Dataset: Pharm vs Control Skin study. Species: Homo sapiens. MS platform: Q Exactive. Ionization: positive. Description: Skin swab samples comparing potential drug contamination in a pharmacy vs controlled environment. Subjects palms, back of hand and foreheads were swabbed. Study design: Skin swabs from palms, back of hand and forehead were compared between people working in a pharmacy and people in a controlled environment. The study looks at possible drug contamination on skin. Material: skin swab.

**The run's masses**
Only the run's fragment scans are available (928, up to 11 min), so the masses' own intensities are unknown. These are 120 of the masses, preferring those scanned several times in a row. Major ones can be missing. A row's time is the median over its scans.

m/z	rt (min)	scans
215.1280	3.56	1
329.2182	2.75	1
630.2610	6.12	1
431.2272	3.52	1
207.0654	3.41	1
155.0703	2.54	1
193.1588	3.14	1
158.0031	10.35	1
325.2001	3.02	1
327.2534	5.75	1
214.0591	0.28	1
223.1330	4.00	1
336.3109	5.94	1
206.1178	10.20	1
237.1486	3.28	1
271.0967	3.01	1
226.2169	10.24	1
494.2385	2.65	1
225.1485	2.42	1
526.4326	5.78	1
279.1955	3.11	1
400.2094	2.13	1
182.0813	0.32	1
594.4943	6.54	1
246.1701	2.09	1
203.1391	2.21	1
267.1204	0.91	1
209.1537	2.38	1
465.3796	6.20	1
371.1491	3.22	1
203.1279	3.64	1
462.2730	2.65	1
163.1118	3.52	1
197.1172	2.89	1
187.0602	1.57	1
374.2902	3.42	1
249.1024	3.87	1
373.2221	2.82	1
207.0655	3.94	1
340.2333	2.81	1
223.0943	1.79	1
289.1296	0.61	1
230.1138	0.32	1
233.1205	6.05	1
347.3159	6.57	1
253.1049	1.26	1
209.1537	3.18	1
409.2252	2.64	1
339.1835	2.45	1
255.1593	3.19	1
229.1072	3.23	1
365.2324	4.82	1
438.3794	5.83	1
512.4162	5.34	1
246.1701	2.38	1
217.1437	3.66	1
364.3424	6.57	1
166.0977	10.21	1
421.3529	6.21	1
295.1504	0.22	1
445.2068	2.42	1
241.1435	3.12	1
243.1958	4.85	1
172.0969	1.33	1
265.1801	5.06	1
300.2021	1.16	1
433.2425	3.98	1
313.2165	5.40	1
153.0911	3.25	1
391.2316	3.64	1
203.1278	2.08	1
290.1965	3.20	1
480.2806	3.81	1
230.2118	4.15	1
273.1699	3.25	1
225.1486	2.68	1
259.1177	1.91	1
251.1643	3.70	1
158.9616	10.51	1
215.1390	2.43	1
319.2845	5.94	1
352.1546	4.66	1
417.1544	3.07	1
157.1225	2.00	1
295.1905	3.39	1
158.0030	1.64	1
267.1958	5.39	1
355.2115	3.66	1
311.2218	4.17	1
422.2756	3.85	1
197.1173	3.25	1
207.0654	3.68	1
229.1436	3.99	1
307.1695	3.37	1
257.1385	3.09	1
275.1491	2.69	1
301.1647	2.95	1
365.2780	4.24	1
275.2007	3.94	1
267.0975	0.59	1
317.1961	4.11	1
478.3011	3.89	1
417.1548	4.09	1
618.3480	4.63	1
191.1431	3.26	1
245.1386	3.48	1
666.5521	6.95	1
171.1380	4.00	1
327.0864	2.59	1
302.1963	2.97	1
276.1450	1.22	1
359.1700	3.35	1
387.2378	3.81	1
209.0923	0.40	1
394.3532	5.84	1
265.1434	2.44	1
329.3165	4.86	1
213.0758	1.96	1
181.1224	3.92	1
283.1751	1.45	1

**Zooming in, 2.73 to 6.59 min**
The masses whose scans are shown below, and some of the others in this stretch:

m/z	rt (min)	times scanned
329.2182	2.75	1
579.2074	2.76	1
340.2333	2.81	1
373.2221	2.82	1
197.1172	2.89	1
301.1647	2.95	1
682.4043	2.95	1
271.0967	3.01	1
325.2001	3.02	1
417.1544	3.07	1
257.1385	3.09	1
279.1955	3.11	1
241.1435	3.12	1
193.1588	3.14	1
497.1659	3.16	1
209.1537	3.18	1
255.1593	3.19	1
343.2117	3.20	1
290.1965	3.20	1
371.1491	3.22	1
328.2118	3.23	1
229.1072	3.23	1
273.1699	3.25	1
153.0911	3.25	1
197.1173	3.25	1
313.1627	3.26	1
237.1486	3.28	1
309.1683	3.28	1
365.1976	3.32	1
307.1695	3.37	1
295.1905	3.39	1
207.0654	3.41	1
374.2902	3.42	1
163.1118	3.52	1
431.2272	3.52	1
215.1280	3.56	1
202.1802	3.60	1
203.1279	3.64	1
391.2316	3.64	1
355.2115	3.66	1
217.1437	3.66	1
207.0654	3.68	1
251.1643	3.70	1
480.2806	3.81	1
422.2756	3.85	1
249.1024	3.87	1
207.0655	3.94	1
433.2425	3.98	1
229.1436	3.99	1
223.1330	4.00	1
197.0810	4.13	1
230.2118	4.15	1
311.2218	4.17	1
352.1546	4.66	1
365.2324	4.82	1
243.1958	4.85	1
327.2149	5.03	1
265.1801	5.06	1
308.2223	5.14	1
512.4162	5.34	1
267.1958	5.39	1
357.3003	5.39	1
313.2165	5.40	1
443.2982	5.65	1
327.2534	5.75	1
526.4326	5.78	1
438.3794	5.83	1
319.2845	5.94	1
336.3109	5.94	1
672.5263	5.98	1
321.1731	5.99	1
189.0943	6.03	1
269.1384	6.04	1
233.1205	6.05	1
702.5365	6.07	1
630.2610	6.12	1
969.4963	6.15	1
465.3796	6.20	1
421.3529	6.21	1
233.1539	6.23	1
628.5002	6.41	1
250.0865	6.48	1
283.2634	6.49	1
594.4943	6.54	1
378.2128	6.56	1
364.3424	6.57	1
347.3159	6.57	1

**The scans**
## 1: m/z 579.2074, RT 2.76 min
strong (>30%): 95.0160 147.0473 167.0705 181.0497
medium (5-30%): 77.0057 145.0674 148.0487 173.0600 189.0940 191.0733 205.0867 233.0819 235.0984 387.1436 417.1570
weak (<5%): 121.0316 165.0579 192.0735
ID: The ion is C28H35O13+. A better scan would help confirm this. Confidence 0.95.
Peaks: 167.0705 = C9H11O3+ | 173.0600 = C11H9O2+ | 181.0497 = C9H9O4+ | 205.0867 = C12H13O3+ | 233.0819 = C13H13O4+ | 387.1436 = C21H23O7+ loss of C7H12O6

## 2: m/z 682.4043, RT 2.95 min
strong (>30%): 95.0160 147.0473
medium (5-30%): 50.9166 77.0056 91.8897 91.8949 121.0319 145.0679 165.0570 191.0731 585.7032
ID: Best ion formula, uncertain: C29H62NO16+. The selected precursor is its M+2 isotope peak.

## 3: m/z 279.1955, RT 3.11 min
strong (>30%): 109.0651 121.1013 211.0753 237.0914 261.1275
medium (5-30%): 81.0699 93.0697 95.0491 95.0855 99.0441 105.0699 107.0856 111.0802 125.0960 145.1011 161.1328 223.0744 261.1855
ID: The ion is C17H27O3+. Confidence 0.99.
Peaks: 81.0699 = C6H9+ loss of C11H18O3 | 93.0697 = C7H9+ loss of C10H18O3 | 95.0491 = C6H7O+ loss of C11H20O2 | 95.0855 = C7H11+ loss of C10H16O3 | 99.0441 = C5H7O2+ loss of C12H20O | 105.0699 = C8H9+ loss of C9H18O3 | 107.0856 = C8H11+ loss of C9H16O3 | 109.0651 = C7H9O+ loss of C10H18O2 | 111.0802 = C7H11O+ loss of C10H16O2 | 121.1013 = C9H13+ loss of C8H14O3 | 125.0960 = C8H13O+ loss of C9H14O2 | 145.1011 = C11H13+ loss of C6H14O3 | 161.1328 = C12H17+ loss of C5H10O3 | 261.1855 = C17H25O2+ loss of H2O

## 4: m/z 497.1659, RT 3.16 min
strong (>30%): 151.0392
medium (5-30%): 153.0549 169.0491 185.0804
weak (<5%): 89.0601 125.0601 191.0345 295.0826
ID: Tentatively COc1cc(C(=O)OCC2OC(Oc3cc(OC)c(OC)c(OC)c3)C(O)C(O)C2O)ccc1O or a related isomer (C23H28O12, [M+H]+). Confidence 0.52. Class: Tannins.
Peaks: 125.0601 = C7H9O2+ | 151.0392 = C8H7O3+ | 153.0549 = C8H9O3+ | 169.0491 = C8H9O4+ | 185.0804 = C9H13O4+

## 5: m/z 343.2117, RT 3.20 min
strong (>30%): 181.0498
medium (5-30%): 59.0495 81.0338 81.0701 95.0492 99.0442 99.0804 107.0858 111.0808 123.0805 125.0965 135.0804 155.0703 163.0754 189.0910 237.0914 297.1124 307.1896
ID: Best ion formula, uncertain: C18H31O6+. Confidence 0.81.
Peaks: 59.0495 = C3H7O+ | 81.0338 = C5H5O+ | 81.0701 = C6H9+ | 95.0492 = C6H7O+ | 99.0442 = C5H7O2+ | 99.0804 = C6H11O+ | 107.0858 = C8H11+ | 111.0808 = C7H11O+ | 123.0805 = C8H11O+ | 125.0965 = C8H13O+ | 135.0804 = C9H11O+ | 155.0703 = C8H11O3+ loss of C10H20O3 | 163.0754 = C10H11O2+ | 181.0498 = C9H9O4+

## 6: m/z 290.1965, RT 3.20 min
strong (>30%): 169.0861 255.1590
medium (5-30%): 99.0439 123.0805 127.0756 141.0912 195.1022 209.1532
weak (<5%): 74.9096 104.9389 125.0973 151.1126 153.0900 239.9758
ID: C14H28NO5+; most likely C14H24O5 as [M+NH4]+. No structure assigned. Some main peaks are unassigned, so the spectrum may be mixed.

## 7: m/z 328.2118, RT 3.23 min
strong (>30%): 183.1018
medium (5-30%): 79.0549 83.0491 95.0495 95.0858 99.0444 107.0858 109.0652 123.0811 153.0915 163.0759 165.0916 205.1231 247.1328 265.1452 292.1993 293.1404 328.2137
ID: Best ion formula, uncertain: C17H30NO5+. Confidence 0.59.
Peaks: 79.0549 = C6H7+ | 83.0491 = C5H7O+ | 95.0495 = C6H7O+ | 95.0858 = C7H11+ | 99.0444 = C5H7O2+ | 107.0858 = C8H11+ | 109.0652 = C7H9O+ | 123.0811 = C8H11O+ | 153.0915 = C9H13O2+ loss of C8H17NO3 | 163.0759 = C10H11O2+ | 165.0916 = C10H13O2+ loss of C7H17NO3 | 183.1018 = C10H15O3+ loss of C7H15NO2 | 247.1328 = C15H19O3+ | 328.2137 = C17H30NO5+ (precursor)

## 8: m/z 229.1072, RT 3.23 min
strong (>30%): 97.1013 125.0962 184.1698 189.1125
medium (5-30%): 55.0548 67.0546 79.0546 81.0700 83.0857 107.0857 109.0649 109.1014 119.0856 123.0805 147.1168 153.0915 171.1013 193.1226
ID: The ion is C11H17O5+. Confidence 0.97.
Peaks: 55.0548 = C4H7+ loss of C7H10O5 | 67.0546 = C5H7+ loss of C6H10O5 | 79.0546 = C6H7+ loss of C5H10O5 | 81.0700 = C6H9+ loss of C5H8O5 | 83.0857 = C6H11+ loss of C5H6O5 | 97.1013 = C7H13+ loss of C4H4O5 | 107.0857 = C8H11+ loss of C3H6O5 | 109.0649 = C7H9O+ loss of C4H8O4 | 109.1014 = C8H13+ loss of C3H4O5 | 119.0856 = C9H11+ loss of C2H6O5 | 123.0805 = C8H11O+ loss of C3H6O4 | 125.0962 = C8H13O+ loss of C3H4O4 | 153.0915 = C9H13O2+ loss of C2H4O3 | 171.1013 = C9H15O3+ loss of C2H2O2

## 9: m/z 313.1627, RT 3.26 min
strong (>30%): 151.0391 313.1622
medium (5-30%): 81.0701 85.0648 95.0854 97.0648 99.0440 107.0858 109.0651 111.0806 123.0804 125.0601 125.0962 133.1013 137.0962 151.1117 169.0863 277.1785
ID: Best ion formula, uncertain: C14H26NaO6+. This spectrum alone may not be enough to confirm it. Confidence 0.59.
Peaks: 81.0701 = C6H9+ | 85.0648 = C5H9O+ | 95.0854 = C7H11+ | 97.0648 = C6H9O+ | 99.0440 = C5H7O2+ | 107.0858 = C8H11+ | 109.0651 = C7H9O+ | 111.0806 = C7H11O+ | 123.0804 = C8H11O+ | 125.0601 = C7H9O2+ | 125.0962 = C8H13O+ loss of C6H13NaO5 | 133.1013 = C10H13+ | 137.0962 = C9H13O+ | 151.0391 = C8H7O3+ | 151.1117 = C10H15O+ | 169.0863 = C9H13O3+ | 313.1622 = C14H26NaO6+ (precursor)

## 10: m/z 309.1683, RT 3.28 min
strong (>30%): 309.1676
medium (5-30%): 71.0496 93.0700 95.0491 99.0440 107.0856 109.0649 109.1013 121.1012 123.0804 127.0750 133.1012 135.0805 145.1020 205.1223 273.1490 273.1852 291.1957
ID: By mass alone: 135.0805 C9H11O+, 133.1012 C10H13+, 127.0750 C7H11O2+, 123.0804 C8H11O+, 121.1012 C9H13+, 109.1013 C8H13+, 109.0649 C7H9O+, 107.0856 C8H11+, 99.0440 C5H7O2+, 95.0491 C6H7O+, 93.0700 C7H9+, 71.0496 C4H7O+. Formula: undetermined. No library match.

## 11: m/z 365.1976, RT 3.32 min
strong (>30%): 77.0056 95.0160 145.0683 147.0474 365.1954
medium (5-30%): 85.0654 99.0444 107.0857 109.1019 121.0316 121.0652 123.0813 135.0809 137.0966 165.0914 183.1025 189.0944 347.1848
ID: By mass alone: 165.0914 C10H13O2+, 137.0966 C9H13O+, 135.0809 C9H11O+, 121.0652 C8H9O+, 107.0857 C8H11+, 99.0444 C5H7O2+. Formula: undetermined. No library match.

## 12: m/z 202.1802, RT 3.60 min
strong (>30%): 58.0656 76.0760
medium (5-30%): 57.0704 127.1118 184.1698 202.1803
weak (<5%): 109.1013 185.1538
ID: Tentatively N-(2-hydroxypropyl)octanamide, CCCCCCCC(=O)NCC(C)O (C11H23NO2, [M+H]+). Confidence 0.61. Class: Fatty Acyls.
Possible structures for C11H23NO2 [M+H]+ (probability): N-(2-hydroxypropyl)octanamide, CCCCCCCC(=O)NCC(C)O (0.61) | other (0.39)
Peaks: 57.0704 = C4H9+ loss of C7H15NO2 | 58.0656 = C3H8N+ loss of C8H16O2 | 76.0760 = C3H10NO+ loss of C8H14O | 127.1118 = C8H15O+ loss of C3H9NO | 184.1698 = C11H22NO+ loss of H2O | 185.1538 = C11H21O2+ loss of NH3 | 202.1803 = C11H24NO2+ (precursor)

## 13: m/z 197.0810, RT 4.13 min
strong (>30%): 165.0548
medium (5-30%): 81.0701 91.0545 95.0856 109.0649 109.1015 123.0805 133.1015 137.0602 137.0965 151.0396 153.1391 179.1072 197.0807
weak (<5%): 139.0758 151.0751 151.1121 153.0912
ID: C10H13O4+; most likely C10H12O4 as [M+H]+. No structure assigned. Confidence 0.84.
Peaks: 81.0701 = C6H9+ loss of C4H4O4 | 91.0545 = C7H7+ loss of C3H6O4 | 95.0856 = C7H11+ loss of C3H2O4 | 109.0649 = C7H9O+ loss of C3H4O3 | 109.1015 = C8H13+ loss of C2O4 | 123.0805 = C8H11O+ loss of C2H2O3 | 137.0602 = C8H9O2+ loss of C2H4O2 | 139.0758 = C8H11O2+ loss of C2H2O2 | 151.0396 = C8H7O3+ loss of C2H6O | 165.0548 = C9H9O3+ loss of CH4O | 197.0807 = C10H13O4+ (precursor)

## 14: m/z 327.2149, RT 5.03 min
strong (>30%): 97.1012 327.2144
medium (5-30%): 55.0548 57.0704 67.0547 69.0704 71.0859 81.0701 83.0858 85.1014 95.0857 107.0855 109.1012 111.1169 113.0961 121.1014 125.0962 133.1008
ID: Best ion formula, uncertain: C16H32NaO5+. Confidence 0.78.
Peaks: 55.0548 = C4H7+ | 57.0704 = C4H9+ | 67.0547 = C5H7+ | 69.0704 = C5H9+ | 71.0859 = C5H11+ | 81.0701 = C6H9+ | 83.0858 = C6H11+ | 85.1014 = C6H13+ | 95.0857 = C7H11+ | 97.1012 = C7H13+ | 107.0855 = C8H11+ | 109.1012 = C8H13+ | 111.1169 = C8H15+ | 113.0961 = C7H13O+ | 121.1014 = C9H13+ | 125.0962 = C8H13O+ | 133.1008 = C10H13+ | 327.2144 = C16H32NaO5+ (precursor)

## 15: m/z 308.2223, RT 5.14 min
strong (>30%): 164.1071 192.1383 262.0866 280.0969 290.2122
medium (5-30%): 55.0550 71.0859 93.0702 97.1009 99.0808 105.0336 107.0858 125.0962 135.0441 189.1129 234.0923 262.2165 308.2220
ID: C18H30NO3+; most likely C18H29NO3 as [M+H]+. No structure assigned. Confidence 0.89.
Possible structures for C18H29NO3 [M+H]+ (probability): CCCCCc1ccc(C(=O)CCCCCCCC(=O)O)[nH]1 (in silico) (0.18) | other (0.82)
Peaks: 55.0550 = C4H7+ | 71.0859 = C5H11+ | 93.0702 = C7H9+ | 97.1009 = C7H13+ | 99.0808 = C6H11O+ | 105.0336 = C7H5O+ | 107.0858 = C8H11+ | 125.0962 = C8H13O+ loss of C10H17NO2 | 135.0441 = C8H7O2+ loss of C10H23NO | 164.1071 = C10H14NO+ loss of C8H16O2 | 192.1383 = C12H18NO+ loss of C6H12O2 | 262.2165 = C17H28NO+ loss of CH2O2 | 290.2122 = C18H28NO2+ loss of H2O | 308.2220 = C18H30NO3+ (precursor)

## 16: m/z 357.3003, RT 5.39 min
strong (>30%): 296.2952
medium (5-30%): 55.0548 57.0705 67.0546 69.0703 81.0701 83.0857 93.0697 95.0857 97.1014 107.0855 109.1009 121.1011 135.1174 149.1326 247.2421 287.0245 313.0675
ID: The ion is C21H41O4+.

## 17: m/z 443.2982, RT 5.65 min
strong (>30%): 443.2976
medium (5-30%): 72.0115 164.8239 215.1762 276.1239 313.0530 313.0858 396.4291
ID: Best ion formula, uncertain: C22H44NaO7+. Another ion of the same compound would help confirm this.

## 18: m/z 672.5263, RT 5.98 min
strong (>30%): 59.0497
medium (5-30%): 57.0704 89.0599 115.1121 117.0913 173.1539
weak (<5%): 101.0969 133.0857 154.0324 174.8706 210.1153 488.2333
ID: C34H74NO11+; most likely C34H70O11 as [M+NH4]+. No structure assigned. Confidence 0.97. Class: Organooxygen compounds.
Possible structures for C34H70O11 [M+NH4]+ (probability): CCCCOC(C)COC(C)COC(C)COC(C)COC(C)COC(C)COC(C)COC(C)COC(C)COC(C)CO (0.20) | CCCCOCC(C)OCC(C)OCC(C)OCC(C)OCC(C)OCC(C)OCC(C)OCC(C)OCC(C)OCC(C)O (in silico) (0.18) | other (0.62)
Peaks: 57.0704 = C4H9+ | 59.0497 = C3H7O+ | 89.0599 = C4H9O2+ | 115.1121 = C7H15O+ | 117.0913 = C6H13O2+ | 133.0857 = C6H13O3+ | 173.1539 = C10H21O2+

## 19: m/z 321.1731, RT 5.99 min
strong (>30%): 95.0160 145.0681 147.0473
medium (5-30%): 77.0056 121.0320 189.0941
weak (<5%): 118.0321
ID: Candidate ion formulas, none certain: C15H29O5S+ 0.86. Top candidate: [M+H]+ of C15H28O5S. If C15H29O5S+: assigned ions: 189.0941 C9H17O2S+, 147.0473 C6H11O2S+, 145.0681 C7H13OS+, 121.0320 C4H9O2S+, 95.0160 C2H7O2S+, 77.0056 C2H5OS+. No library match.

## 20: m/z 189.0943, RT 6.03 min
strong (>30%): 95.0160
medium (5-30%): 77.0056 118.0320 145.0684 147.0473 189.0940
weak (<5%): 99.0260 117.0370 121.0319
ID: Neutral losses: C3H6 to 147.0473. Candidate ion formulas, none certain: C9H17O2S+ 0.76. If C9H17O2S+: assigned product ions: 147.0473 C6H11O2S+, 145.0684 C7H13OS+, 95.0160 C2H7O2S+, 77.0056 C2H5OS+. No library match.

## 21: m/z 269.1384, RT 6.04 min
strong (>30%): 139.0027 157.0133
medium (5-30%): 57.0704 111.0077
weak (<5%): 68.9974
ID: The ion is C14H21O5+. Confidence 0.99. Class: Furans.
Peaks: 57.0704 = C4H9+ | 68.9974 = C3HO2+ | 111.0077 = C5H3O3+ loss of C9H18O2 | 157.0133 = C6H5O5+ loss of C8H16

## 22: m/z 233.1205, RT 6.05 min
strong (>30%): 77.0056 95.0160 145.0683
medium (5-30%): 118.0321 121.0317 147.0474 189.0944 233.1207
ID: Candidate ion formulas, none certain: C11H21O3S+ 0.80. If C11H21O3S+: fragment formulas: 189.0944 C9H17O2S+, 147.0474 C6H11O2S+, 145.0683 C7H13OS+, 121.0317 C4H9O2S+, 95.0160 C2H7O2S+, 77.0056 C2H5OS+. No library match.

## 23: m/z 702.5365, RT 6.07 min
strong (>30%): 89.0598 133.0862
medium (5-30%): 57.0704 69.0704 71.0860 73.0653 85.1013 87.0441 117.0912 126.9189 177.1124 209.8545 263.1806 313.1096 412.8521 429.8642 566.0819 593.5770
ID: C35H76NO12+; most likely C35H72O12 as [M+NH4]+. No structure assigned. Confidence 0.93. Class: Organooxygen compounds.
Peaks: 57.0704 = C4H9+ | 69.0704 = C5H9+ | 71.0860 = C5H11+ | 73.0653 = C4H9O+ | 85.1013 = C6H13+ | 87.0441 = C4H7O2+ | 89.0598 = C4H9O2+ | 117.0912 = C6H13O2+ | 133.0862 = C6H13O3+ | 177.1124 = C8H17O4+ | 263.1806 = C20H23+

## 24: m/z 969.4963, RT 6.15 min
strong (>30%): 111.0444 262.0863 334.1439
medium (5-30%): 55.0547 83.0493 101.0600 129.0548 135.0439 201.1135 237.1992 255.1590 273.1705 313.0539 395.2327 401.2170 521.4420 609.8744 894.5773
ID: By mass alone: 129.0548 C6H9O3+, 111.0444 C6H7O2+, 101.0600 C5H9O2+, 83.0493 C5H7O+, 55.0547 C4H7+. Formula: undetermined. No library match.

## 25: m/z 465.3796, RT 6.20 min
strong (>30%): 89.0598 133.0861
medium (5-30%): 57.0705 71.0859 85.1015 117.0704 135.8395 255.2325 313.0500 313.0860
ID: C25H53O7+; most likely C25H52O7 as [M+H]+. No structure assigned. Confidence 0.92. Class: Organooxygen compounds.
Peaks: 57.0705 = C4H9+ | 71.0859 = C5H11+ | 85.1015 = C6H13+ | 117.0704 = C9H9+ | 255.2325 = C16H31O2+

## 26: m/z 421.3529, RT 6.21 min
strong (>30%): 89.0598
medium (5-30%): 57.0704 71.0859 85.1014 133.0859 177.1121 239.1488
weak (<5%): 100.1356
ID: C23H49O6+; most likely C23H48O6 as [M+H]+. No structure assigned. Confidence 0.97. Class: Organooxygen compounds.
Possible structures for C23H48O6 [M+H]+ (probability): 2-[2-[2-[2-(2-tridecoxyethoxy)ethoxy]ethoxy]ethoxy]ethanol, CCCCCCCCCCCCCOCCOCCOCCOCCOCCO (0.48) | other (0.52)
Peaks: 57.0704 = C4H9+ | 71.0859 = C5H11+ | 85.1014 = C6H13+ | 239.1488 = C10H23O6+ loss of C13H26

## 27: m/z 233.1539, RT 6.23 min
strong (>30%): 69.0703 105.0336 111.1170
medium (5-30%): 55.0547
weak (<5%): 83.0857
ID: The ion is C15H21O2+. Confidence 1.00. Class: Benzene and substituted derivatives.
Peaks: 55.0547 = C4H7+ loss of C11H14O2 | 69.0703 = C5H9+ loss of C10H12O2 | 83.0857 = C6H11+ loss of C9H10O2 | 105.0336 = C7H5O+ loss of C8H16O | 111.1170 = C8H15+ loss of C7H6O2

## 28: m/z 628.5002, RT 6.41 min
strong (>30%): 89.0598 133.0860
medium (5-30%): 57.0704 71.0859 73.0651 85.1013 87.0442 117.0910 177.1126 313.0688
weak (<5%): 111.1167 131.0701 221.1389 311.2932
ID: Level 3: related to the [M+NH4]+ ion of Polidocanol, CCCCCCCCCCCCOCCOCCOCCOCCOCCOCCOCCOCCOCCO, with +C2H4 (+28.0313 Da). 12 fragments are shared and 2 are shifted. Formula C32H66O10, [M+NH4]+. Most simply C2H4 more (chain two carbons longer, or two methyls), position undetermined. The link is tentative.
Peaks: 57.0704 = C4H9+ | 71.0859 = C5H11+ | 73.0651 = C4H9O+ | 85.1013 = C6H13+ | 87.0442 = C4H7O2+ | 89.0598 = C4H9O2+ | 111.1167 = C8H15+ | 117.0910 = C6H13O2+ | 131.0701 = C6H11O3+ | 133.0860 = C6H13O3+ | 177.1126 = C8H17O4+ | 221.1389 = C10H21O5+

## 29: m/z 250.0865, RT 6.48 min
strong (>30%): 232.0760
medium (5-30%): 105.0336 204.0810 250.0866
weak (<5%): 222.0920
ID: The ion is C16H12NO2+. Confidence 1.00.
Peaks: 105.0336 = C7H5O+ loss of C9H7NO | 204.0810 = C15H10N+ loss of CH2O2 | 232.0760 = C16H10NO+ loss of H2O | 250.0866 = C16H12NO2+ (precursor)

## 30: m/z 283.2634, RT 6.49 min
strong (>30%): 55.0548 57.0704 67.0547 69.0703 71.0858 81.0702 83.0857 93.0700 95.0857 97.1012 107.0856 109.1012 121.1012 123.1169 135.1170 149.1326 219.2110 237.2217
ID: Tentative: FA 18:1 (C18H34O2, [M+H]+). The chain is known only by its carbons and double bonds. Belongs to fatty acid.
Peaks: 55.0548 = C4H7+ | 57.0704 = C4H9+ | 67.0547 = C5H7+ | 69.0703 = C5H9+ | 71.0858 = C5H11+ | 81.0702 = C6H9+ | 83.0857 = C6H11+ | 93.0700 = C7H9+ | 95.0857 = C7H11+ loss of C11H24O2 | 97.1012 = C7H13+ loss of C11H22O2 | 107.0856 = C8H11+ | 109.1012 = C8H13+ loss of C10H22O2 | 121.1012 = C9H13+ | 123.1169 = C9H15+ loss of C9H20O2 | 135.1170 = C10H15+ | 149.1326 = C11H17+ | 219.2110 = C16H27+

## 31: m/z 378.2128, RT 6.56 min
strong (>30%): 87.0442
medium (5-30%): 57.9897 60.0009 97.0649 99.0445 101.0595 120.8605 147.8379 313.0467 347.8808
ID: Best ion formula, uncertain: C17H32NO8+. This spectrum alone may not be enough to confirm it. Confidence 0.58.
Possible structures for C17H28O8 [M+NH4]+ (probability): C(OCC(COCC1CO1)(COCC1CO1)COCC1CO1)C1CO1 (0.17) | other (0.83)
Peaks: 87.0442 = C4H7O2+ | 97.0649 = C6H9O+ | 99.0445 = C5H7O2+ | 101.0595 = C5H9O2+

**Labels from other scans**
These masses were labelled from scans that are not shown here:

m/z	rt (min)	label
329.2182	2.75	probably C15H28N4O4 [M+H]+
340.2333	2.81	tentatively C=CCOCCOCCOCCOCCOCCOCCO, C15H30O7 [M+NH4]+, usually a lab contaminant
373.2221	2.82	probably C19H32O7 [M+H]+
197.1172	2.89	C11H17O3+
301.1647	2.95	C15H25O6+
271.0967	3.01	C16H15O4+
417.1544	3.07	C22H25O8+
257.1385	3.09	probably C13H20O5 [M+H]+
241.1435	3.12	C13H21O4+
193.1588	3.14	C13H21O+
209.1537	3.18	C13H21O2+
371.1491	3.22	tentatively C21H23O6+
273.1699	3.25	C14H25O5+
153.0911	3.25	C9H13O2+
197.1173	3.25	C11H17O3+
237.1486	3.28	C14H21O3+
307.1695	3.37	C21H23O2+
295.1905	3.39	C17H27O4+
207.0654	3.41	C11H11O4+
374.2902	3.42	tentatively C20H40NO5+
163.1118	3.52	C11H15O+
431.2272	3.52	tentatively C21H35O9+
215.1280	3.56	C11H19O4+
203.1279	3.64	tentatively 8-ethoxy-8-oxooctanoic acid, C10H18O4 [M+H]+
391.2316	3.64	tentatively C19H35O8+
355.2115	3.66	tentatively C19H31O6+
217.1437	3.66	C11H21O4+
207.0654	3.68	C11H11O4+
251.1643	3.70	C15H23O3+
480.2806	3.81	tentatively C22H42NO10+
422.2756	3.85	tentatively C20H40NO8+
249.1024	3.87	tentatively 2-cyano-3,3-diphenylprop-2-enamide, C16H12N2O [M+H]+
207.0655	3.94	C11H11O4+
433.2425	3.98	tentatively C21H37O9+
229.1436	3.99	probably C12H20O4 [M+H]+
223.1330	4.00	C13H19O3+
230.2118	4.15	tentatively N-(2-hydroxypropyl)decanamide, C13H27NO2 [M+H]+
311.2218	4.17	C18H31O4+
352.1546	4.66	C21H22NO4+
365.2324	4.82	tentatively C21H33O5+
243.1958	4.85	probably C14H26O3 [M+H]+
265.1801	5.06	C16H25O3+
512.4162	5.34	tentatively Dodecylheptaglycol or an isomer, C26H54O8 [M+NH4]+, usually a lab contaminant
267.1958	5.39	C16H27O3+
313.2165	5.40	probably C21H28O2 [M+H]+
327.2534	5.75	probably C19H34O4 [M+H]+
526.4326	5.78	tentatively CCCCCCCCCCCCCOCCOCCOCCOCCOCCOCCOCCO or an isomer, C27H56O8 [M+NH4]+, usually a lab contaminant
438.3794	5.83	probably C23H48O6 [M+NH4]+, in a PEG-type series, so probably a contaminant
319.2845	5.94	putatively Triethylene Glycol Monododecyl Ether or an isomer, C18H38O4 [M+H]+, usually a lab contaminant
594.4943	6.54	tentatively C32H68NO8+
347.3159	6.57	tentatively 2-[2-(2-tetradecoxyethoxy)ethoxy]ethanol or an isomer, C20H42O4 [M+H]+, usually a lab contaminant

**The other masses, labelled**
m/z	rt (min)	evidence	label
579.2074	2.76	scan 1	probably C28H35O13+
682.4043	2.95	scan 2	perhaps an isotope peak of C29H62NO16+
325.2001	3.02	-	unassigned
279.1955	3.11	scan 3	C17H27O3+
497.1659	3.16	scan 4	tentatively COc1cc(C(=O)OCC2OC(Oc3cc(OC)c(OC)c(OC)c3)C(O)C(O)C2O)ccc1O or an isomer, C23H28O12 [M+H]+
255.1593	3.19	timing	probably [M+H-H2O]+ of the molecule that gives 290.1965 (C14H24O5)
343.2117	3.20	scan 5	tentatively C18H31O6+
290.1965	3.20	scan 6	probably C14H24O5 [M+NH4]+ (the spectrum may be mixed)
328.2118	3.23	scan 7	tentatively C17H30NO5+
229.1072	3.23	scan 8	C11H17O5+
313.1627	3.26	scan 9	tentatively C14H26NaO6+
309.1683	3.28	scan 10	unassigned
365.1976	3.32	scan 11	unassigned
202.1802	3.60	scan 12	tentatively N-(2-hydroxypropyl)octanamide, C11H23NO2 [M+H]+, usually a lab contaminant
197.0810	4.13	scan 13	probably C10H12O4 [M+H]+
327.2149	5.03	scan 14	tentatively C16H32NaO5+
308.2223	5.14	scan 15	probably C18H29NO3 [M+H]+
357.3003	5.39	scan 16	probably C21H41O4+
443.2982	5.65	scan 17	tentatively C22H44NaO7+
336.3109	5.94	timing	probably [M+NH4]+ of the molecule that gives 319.2845 (putatively Triethylene Glycol Monododecyl Ether or an isomer), usually a lab contaminant
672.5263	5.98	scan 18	probably C34H70O11 [M+NH4]+
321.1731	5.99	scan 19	unassigned
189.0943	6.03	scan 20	unassigned
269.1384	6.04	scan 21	C14H21O5+
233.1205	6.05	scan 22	unassigned
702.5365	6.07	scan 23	probably C35H72O12 [M+NH4]+, in a PEG-type series, so probably a contaminant
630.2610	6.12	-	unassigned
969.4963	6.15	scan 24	unassigned
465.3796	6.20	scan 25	probably C25H52O7 [M+H]+
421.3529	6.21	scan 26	probably C23H48O6 [M+H]+
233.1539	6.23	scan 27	C15H21O2+
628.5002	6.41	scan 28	probably C32H66O10 [M+NH4]+
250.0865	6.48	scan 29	C16H12NO2+
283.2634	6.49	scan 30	tentatively FA 18:1 or an isomer, C18H34O2 [M+H]+
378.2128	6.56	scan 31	tentatively C17H32NO8+
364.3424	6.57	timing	probably [M+NH4]+ of the molecule that gives 347.3159 (tentatively 2-[2-(2-tetradecoxyethoxy)ethoxy]ethanol or an isomer), usually a lab contaminant

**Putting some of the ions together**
- At 3.20 min, 2 masses probably come from one molecule, C14H24O5: 290.1965 [M+NH4]+ and 255.1593 [M+H-H2O]+.
- At 5.94 min, 2 masses probably come from one molecule, putatively Triethylene Glycol Monododecyl Ether or an isomer (C18H38O4), usually a lab contaminant: 319.2845 [M+H]+ and 336.3109 [M+NH4]+.
- At 6.57 min, 2 masses probably come from one molecule, tentatively 2-[2-(2-tetradecoxyethoxy)ethoxy]ethanol or an isomer (C20H42O4), usually a lab contaminant: 347.3159 [M+H]+ and 364.3424 [M+NH4]+.